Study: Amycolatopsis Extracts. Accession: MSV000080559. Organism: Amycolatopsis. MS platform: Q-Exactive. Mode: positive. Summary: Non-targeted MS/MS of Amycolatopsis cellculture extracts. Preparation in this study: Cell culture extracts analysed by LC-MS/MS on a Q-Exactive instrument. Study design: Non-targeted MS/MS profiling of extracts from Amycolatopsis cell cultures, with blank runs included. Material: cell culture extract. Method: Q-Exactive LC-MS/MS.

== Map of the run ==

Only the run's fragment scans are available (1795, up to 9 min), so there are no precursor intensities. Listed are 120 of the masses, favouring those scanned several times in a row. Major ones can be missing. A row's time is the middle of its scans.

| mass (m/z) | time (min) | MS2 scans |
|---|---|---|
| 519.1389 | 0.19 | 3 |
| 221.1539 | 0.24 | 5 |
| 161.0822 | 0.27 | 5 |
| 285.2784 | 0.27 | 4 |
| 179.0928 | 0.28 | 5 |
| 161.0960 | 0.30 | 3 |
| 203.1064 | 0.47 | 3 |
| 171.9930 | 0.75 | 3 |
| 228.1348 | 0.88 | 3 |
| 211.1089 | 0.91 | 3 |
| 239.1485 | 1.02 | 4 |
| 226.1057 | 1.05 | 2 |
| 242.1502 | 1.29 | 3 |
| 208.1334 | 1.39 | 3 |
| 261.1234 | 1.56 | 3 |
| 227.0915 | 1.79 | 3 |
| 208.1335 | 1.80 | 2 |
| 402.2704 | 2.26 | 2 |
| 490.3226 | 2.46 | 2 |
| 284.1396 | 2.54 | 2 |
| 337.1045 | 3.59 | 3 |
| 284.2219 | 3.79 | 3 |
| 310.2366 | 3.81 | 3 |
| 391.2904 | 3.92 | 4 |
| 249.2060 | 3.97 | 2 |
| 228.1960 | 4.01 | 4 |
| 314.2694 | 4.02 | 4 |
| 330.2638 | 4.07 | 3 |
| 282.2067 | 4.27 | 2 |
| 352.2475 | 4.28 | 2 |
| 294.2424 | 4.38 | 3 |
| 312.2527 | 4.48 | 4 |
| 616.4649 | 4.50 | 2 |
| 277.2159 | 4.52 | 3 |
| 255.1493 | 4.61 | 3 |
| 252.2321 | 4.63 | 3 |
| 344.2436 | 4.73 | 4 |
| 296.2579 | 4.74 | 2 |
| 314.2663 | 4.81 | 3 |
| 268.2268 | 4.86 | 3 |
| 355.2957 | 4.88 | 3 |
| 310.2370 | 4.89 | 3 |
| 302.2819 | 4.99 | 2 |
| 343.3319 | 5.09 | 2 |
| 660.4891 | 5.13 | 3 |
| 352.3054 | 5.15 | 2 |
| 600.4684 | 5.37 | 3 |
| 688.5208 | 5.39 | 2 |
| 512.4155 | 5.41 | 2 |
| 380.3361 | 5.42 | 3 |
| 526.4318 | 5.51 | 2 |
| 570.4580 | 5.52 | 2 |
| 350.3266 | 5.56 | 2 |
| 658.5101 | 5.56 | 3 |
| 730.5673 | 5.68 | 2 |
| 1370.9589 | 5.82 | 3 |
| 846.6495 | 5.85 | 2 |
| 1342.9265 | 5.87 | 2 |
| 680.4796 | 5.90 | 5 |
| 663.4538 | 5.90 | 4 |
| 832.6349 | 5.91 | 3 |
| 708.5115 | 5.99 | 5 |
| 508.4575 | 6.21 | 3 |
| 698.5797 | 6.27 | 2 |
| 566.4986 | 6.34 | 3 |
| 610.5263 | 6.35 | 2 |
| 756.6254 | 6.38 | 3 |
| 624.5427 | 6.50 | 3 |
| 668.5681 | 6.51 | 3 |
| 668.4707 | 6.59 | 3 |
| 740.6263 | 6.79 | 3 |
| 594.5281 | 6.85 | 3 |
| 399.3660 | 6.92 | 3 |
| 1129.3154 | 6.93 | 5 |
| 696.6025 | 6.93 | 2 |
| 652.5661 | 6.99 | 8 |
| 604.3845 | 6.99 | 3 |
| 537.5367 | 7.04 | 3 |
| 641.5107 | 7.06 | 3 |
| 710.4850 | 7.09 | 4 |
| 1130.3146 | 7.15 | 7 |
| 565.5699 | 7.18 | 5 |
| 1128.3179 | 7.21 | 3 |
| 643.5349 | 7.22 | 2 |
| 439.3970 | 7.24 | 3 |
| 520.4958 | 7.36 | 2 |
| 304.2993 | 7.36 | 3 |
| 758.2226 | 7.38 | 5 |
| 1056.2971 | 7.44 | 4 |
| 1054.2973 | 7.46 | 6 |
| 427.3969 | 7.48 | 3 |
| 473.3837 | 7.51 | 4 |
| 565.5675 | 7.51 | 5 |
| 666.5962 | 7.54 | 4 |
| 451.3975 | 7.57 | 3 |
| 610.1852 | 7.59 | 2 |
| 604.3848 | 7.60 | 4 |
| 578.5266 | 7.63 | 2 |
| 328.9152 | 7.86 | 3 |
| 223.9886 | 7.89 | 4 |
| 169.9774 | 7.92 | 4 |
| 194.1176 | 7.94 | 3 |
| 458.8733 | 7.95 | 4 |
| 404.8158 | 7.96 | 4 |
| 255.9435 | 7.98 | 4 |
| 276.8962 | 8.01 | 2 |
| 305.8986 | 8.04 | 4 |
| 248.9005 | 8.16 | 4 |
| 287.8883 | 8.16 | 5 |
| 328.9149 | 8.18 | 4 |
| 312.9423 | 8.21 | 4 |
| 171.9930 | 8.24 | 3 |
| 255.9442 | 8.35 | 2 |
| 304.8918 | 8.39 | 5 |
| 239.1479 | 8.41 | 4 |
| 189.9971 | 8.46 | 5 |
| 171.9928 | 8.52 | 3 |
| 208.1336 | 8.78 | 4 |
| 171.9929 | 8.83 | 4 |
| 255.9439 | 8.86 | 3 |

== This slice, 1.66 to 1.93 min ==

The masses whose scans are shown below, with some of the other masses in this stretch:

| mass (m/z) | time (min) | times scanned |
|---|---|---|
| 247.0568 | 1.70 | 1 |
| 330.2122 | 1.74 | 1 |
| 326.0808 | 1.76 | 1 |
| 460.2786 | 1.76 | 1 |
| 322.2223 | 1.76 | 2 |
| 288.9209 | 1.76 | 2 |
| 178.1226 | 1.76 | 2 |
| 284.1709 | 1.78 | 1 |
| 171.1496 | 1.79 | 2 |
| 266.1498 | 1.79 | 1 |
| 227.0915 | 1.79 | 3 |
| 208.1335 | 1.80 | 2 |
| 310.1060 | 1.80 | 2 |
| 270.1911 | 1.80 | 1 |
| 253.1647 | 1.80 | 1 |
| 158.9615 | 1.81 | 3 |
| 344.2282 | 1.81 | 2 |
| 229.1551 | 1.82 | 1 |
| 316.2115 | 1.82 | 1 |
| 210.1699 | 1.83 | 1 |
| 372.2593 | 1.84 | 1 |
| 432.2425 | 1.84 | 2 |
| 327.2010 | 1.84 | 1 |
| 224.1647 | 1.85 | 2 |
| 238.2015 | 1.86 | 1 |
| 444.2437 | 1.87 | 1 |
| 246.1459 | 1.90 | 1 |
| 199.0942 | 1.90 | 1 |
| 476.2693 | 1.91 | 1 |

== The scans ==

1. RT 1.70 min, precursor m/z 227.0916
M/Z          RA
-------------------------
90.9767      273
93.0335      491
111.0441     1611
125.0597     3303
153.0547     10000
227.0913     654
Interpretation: Likely formula C11H14O5 ([M+H]+, ion C11H15O5+). Confidence 0.99.
Possible structures for C11H14O5 [M+H]+ (probability):
  2-(4-hydroxy-3-methoxyphenyl)-1,3-dioxan-5-ol, COc1cc(C2OCC(O)CO2)ccc1O 0.13
  something else 0.87

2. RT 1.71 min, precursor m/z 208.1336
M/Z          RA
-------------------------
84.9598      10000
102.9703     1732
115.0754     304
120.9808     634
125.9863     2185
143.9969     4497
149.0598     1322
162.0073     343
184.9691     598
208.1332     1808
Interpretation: Losses from the precursor: C3H9N to 149.0598. Best ion formula, uncertain: C12H18NO2+. Some main peaks are unassigned, so the spectrum may be mixed.

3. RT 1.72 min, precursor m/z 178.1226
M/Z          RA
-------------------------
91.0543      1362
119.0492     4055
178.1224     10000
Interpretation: The ion is C11H16NO+. Confidence 1.00.
Possible structures for C11H16NO [M]+ (probability):
  trimethyl(phenacyl)azanium, C[N+](C)(C)CC(=O)c1ccccc1 0.14
  (2-formylphenyl)methyl-trimethylazanium, C[N+](C)(C)Cc1ccccc1C=O 0.09
  trimethyl-(4-methylbenzoyl)azanium, Cc1ccc(C(=O)[N+](C)(C)C)cc1 0.07
  [(E)-2-(4-hydroxyphenyl)ethenyl]-trimethylazanium, C[N+](C)(C)C=Cc1ccc(O)cc1 0.06
  something else 0.64

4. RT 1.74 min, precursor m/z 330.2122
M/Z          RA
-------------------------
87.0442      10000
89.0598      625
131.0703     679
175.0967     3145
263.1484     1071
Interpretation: Small ions: 89.0598 C4H9O2+, 87.0442 C4H7O2+.

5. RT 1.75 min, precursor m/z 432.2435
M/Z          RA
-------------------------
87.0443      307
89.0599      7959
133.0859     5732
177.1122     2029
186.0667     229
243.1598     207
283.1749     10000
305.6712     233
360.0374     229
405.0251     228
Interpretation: Best ion formula, uncertain: C17H38NO11+. Confidence 0.61.
Possible structures for C17H34O11 [M+NH4]+ (probability):
  OCCOCCOCCOCCOCCOCCOC1OCC(O)C(O)C1O (in silico) 0.09
  O=C(O)OCCOCCOCCOCCOCCOCCOCCOCCO 0.08
  OCCOCCOCCOCCOCCOCCOC1OC(CO)C(O)C1O (in silico) 0.04
  something else 0.79

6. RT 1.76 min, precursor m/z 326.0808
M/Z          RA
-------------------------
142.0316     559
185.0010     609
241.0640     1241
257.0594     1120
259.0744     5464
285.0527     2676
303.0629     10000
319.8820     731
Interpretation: Reads as iron adduct ion (FeC12H20N3O4+). This scan alone may not settle the call. Confidence 0.73.

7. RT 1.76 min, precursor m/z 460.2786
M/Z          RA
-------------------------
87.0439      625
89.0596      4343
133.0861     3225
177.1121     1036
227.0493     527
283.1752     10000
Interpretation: Small ions: 133.0861 C6H13O3+, 89.0596 C4H9O2+, 87.0439 C4H7O2+. Commonly read as 133.0861 (polyethylene glycol unit), 89.0596 (polyethylene glycol unit), though other structures fit. Candidate ion formulas, none certain: C23H39N3NaO5+ 0.15.

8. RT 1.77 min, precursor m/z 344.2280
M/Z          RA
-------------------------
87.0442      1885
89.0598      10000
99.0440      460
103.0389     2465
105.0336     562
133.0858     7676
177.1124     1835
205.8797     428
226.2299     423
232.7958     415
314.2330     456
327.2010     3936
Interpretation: [M+NH4]+ of C14H30O8: heptaethylene glycol, OCCOCCOCCOCCOCCOCCOCCO. Confidence 0.93. Likely class: Organooxygen compounds.
Possible structures for C14H30O8 [M+NH4]+ (probability):
  heptaethylene glycol, OCCOCCOCCOCCOCCOCCOCCO 0.93
  something else 0.07

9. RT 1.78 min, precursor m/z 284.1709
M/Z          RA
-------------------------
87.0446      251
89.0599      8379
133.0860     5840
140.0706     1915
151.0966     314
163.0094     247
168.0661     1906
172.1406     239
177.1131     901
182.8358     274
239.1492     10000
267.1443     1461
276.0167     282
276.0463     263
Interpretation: Assigned ions: 239.1492 C10H23O6+, 168.0661 C8H10NO3+, 133.0860 C6H13O3+, 89.0599 C4H9O2+. Likely formula C11H22O7 ([M+NH4]+, ion C11H26NO7+). Confidence 0.98.
Possible structures for C11H22O7 [M+NH4]+ (probability):
  O=COCCOCCOCCOCCOCCO (in silico) 0.21
  something else 0.79

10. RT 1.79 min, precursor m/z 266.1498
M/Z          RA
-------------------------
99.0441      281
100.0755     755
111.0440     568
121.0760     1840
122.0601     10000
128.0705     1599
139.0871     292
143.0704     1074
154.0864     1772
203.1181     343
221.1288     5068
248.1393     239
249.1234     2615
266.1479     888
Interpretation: Fragment formulas: 221.1288 C12H17N2O2+, 122.0601 C7H8NO+. Likely formula C13H19N3O3 ([M+H]+, ion C13H20N3O3+). Confidence 0.84.

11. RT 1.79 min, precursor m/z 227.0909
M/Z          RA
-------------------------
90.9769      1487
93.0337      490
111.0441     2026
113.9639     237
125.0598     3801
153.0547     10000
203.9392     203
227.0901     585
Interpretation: Assigned product ions: 153.0547 C8H9O3+, 125.0598 C7H9O2+, 111.0441 C6H7O2+, 93.0337 C6H5O+. Likely formula C11H14O5 ([M+H]+, ion C11H15O5+). Confidence 0.98.
Possible structures for C11H14O5 [M+H]+ (probability):
  2-(4-hydroxy-3-methoxyphenyl)-1,3-dioxan-5-ol, COc1cc(C2OCC(O)CO2)ccc1O 0.13
  something else 0.87

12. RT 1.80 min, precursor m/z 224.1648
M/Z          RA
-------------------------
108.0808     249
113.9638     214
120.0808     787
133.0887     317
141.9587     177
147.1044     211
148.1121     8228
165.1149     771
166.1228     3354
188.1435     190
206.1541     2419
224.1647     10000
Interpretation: Likely formula C13H21NO2 ([M+H]+, ion C13H22NO2+). Confidence 1.00. Likely class: Benzene and substituted derivatives.
Possible structures for C13H21NO2 [M+H]+ (probability):
  2-[N-(1-hydroxypropan-2-yl)-4-methylanilino]propan-1-ol, Cc1ccc(N(C(C)CO)C(C)CO)cc1 0.08
  2-[N-(1-hydroxypropan-2-yl)-3-methylanilino]propan-1-ol, Cc1cccc(N(C(C)CO)C(C)CO)c1 0.03
  something else 0.89

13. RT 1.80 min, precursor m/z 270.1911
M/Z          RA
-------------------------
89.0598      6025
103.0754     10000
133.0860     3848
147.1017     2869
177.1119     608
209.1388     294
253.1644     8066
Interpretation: Assigned ions: 253.1644 C11H25O6+, 103.0754 C5H11O2+, 89.0598 C4H9O2+. [M+NH4]+ of C11H24O6: 2,5,8,11,14-Pentaoxahexadecan-16-ol, COCCOCCOCCOCCOCCO. Confidence 0.95. Likely class: Organooxygen compounds.
Possible structures for C11H24O6 [M+NH4]+ (probability):
  2,5,8,11,14-Pentaoxahexadecan-16-ol, COCCOCCOCCOCCOCCO 0.95
  something else 0.05

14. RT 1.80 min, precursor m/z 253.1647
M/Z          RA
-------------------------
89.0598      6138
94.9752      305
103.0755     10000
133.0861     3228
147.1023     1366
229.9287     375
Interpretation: Appears at about the same time as scan 13, and the two masses fit one molecule, C11H24O6, as [M+NH4]+ there and [M+H]+ here. That would make the ion C11H25O6+.

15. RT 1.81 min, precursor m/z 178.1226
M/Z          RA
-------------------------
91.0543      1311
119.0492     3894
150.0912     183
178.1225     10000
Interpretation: Fragment formulas: 150.0912 C9H12NO+, 119.0492 C8H7O+, 91.0543 C7H7+. The ion is C11H16NO+. Confidence 1.00.
Possible structures for C11H16NO [M]+ (probability):
  trimethyl(phenacyl)azanium, C[N+](C)(C)CC(=O)c1ccccc1 0.14
  (2-formylphenyl)methyl-trimethylazanium, C[N+](C)(C)Cc1ccccc1C=O 0.09
  trimethyl-(4-methylbenzoyl)azanium, Cc1ccc(C(=O)[N+](C)(C)C)cc1 0.07
  [(E)-2-(4-hydroxyphenyl)ethenyl]-trimethylazanium, C[N+](C)(C)C=Cc1ccc(O)cc1 0.06
  something else 0.64

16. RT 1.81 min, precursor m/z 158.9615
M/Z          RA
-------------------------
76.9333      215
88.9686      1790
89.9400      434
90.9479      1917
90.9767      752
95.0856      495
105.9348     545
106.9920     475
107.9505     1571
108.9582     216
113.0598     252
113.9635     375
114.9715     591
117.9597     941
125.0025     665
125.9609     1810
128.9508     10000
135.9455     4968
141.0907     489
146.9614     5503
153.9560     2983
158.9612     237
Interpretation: Likely salt cluster ion. Confidence 0.80.

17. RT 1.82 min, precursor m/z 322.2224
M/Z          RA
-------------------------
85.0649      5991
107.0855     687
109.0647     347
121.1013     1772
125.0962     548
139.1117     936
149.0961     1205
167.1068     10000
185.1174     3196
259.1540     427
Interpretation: Likely formula C15H28O6 ([M+NH4]+, ion C15H32NO6+). Confidence 0.89.

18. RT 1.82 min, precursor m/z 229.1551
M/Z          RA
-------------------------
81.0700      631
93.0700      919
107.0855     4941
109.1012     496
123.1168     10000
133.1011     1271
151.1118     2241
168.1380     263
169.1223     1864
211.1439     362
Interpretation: Likely formula C11H20N2O3 ([M+H]+, ion C11H21N2O3+). Confidence 0.97.

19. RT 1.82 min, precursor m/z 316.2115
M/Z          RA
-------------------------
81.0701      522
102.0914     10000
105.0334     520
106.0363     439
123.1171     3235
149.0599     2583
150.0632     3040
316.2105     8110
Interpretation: Likely formula C16H29NO5 ([M+H]+, ion C16H30NO5+). Confidence 0.88. Likely class: Fatty Acyls.
Possible structures for C16H29NO5 [M+H]+ (probability):
  COC(=O)CCC(=O)OCCN1C(C)(C)CC(O)CC1(C)C 0.21
  COC(=O)CCC(=O)OC1CC(C)(C)N(CCO)C(C)(C)C1 (in silico) 0.06
  something else 0.73

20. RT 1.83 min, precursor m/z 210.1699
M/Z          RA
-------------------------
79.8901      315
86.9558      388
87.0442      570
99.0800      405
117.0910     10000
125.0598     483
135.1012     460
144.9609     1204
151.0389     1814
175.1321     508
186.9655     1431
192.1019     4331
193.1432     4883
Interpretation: The ion is C9H24NO4+. Another ion of the same compound would help confirm this. Confidence 0.95.

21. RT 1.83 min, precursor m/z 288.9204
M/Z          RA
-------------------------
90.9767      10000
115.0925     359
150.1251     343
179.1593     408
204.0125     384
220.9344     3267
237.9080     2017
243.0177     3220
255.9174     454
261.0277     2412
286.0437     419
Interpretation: Likely inorganic or metal-containing ion. This scan alone may not settle the call. Confidence 0.66.

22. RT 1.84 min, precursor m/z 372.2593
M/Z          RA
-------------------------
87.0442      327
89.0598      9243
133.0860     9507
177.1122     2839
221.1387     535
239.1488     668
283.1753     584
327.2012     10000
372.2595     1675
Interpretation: Likely formula C16H34O8 ([M+NH4]+, ion C16H38NO8+). Confidence 0.96. Likely class: Organooxygen compounds.
Possible structures for C16H34O8 [M+NH4]+ (probability):
  CCOCCOCCOCCOCCOCCOCCOCCO 0.20
  something else 0.80

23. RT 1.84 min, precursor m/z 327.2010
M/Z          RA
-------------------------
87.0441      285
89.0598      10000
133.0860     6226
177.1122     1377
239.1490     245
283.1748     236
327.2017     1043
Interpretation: Elutes with scan 8, and together they fit one molecule, C14H30O8, as [M+NH4]+ there and [M+H]+ here. The ion is then C14H31O8+.

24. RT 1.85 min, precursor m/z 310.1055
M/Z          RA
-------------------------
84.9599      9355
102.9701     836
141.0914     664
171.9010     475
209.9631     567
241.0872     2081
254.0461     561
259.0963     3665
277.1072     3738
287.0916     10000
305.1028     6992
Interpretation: Best ion formula, uncertain: C16H17NNaO4+. Another ion of the same compound would help confirm this. Some main peaks are unassigned, so the spectrum may be mixed.

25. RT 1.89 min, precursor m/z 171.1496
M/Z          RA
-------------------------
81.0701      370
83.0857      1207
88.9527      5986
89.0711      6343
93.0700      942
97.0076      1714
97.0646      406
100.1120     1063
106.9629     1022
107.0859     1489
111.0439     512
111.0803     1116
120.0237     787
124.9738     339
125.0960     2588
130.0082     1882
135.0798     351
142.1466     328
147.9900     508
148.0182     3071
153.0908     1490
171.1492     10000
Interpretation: Likely formula C9H18N2O ([M+H]+, ion C9H19N2O+).

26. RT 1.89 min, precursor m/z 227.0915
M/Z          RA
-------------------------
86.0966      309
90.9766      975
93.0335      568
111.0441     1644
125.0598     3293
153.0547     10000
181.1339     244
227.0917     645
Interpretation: Assigned ions: 153.0547 C8H9O3+, 125.0598 C7H9O2+. Likely formula C11H14O5 ([M+H]+, ion C11H15O5+). Confidence 0.99.
Possible structures for C11H14O5 [M+H]+ (probability):
  2-(4-hydroxy-3-methoxyphenyl)-1,3-dioxan-5-ol, COc1cc(C2OCC(O)CO2)ccc1O 0.13
  something else 0.87

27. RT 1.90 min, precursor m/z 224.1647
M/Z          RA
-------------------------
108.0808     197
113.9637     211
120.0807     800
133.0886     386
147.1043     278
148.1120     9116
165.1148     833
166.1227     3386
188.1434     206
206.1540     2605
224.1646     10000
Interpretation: Fragments: 206.1540 C13H20NO+, 166.1227 C10H16NO+, 148.1120 C10H14N+, 120.0807 C8H10N+. Likely formula C13H21NO2 ([M+H]+, ion C13H22NO2+). Confidence 1.00. Likely class: Benzene and substituted derivatives.
Possible structures for C13H21NO2 [M+H]+ (probability):
  2-[N-(1-hydroxypropan-2-yl)-4-methylanilino]propan-1-ol, Cc1ccc(N(C(C)CO)C(C)CO)cc1 0.08
  2-[N-(1-hydroxypropan-2-yl)-3-methylanilino]propan-1-ol, Cc1cccc(N(C(C)CO)C(C)CO)c1 0.03
  something else 0.89

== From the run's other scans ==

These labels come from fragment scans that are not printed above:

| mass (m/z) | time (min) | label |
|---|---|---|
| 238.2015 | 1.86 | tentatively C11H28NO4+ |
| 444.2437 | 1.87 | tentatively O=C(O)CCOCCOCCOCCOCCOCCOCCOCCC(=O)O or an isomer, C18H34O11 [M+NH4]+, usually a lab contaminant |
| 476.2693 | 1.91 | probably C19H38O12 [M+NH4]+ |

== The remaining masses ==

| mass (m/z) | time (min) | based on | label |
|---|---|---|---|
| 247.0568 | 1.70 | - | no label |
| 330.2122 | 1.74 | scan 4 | no label |
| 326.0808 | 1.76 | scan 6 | probably an iron adduct ion |
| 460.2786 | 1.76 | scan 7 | no label |
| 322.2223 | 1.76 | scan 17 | probably C15H28O6 [M+NH4]+ |
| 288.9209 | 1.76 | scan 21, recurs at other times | probably an inorganic or metal-containing ion (perhaps background, or a peak's tail) |
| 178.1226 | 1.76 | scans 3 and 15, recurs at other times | C11H16NO+ (perhaps background, or a peak's tail) |
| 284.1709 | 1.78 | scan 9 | probably C11H22O7 [M+NH4]+ |
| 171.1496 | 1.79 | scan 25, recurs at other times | probably C9H18N2O [M+H]+ (perhaps background, or a peak's tail) |
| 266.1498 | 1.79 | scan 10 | probably C13H19N3O3 [M+H]+ |
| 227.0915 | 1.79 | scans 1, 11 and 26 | probably C11H14O5 [M+H]+ |
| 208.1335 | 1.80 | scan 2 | tentatively C12H18NO2+ (the spectrum may be mixed) |
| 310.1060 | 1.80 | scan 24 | tentatively C16H17NNaO4+ (the spectrum may be mixed) |
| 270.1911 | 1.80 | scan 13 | 2,5,8,11,14-Pentaoxahexadecan-16-ol, C11H24O6 [M+NH4]+, usually a lab contaminant |
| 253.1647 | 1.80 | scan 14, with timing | probably [M+H]+ of the molecule that gives 270.1911 (2,5,8,11,14-Pentaoxahexadecan-16-ol), usually a lab contaminant |
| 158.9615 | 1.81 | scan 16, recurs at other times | probably a salt cluster ion (perhaps background, or a peak's tail) |
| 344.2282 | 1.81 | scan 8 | heptaethylene glycol, C14H30O8 [M+NH4]+, usually a lab contaminant |
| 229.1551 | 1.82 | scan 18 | probably C11H20N2O3 [M+H]+ |
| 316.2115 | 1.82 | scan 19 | probably C16H29NO5 [M+H]+ |
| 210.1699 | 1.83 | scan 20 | probably C9H24NO4+ |
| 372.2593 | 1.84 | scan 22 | probably C16H34O8 [M+NH4]+, in a PEG-type series, so probably a contaminant |
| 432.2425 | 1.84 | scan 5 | tentatively C17H38NO11+ |
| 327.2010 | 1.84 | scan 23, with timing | probably [M+H]+ of the molecule that gives 344.2282 (heptaethylene glycol), usually a lab contaminant |
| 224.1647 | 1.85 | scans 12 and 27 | probably C13H21NO2 [M+H]+ |
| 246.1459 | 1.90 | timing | probably [M+Na]+ of the molecule that gives 224.1647 (C13H21NO2) |
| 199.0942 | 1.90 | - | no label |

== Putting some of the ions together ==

- At 1.80 min, 2 masses probably come from one molecule, 2,5,8,11,14-Pentaoxahexadecan-16-ol (C11H24O6), usually a lab contaminant: 270.1911 [M+NH4]+ and 253.1647 [M+H]+.
- At 1.81 min, 2 masses probably come from one molecule, heptaethylene glycol (C14H30O8), usually a lab contaminant: 344.2282 [M+NH4]+ and 327.2010 [M+H]+.
- At 1.85 min, 2 masses probably come from one molecule, C13H21NO2: 224.1647 [M+H]+ and 246.1459 [M+Na]+.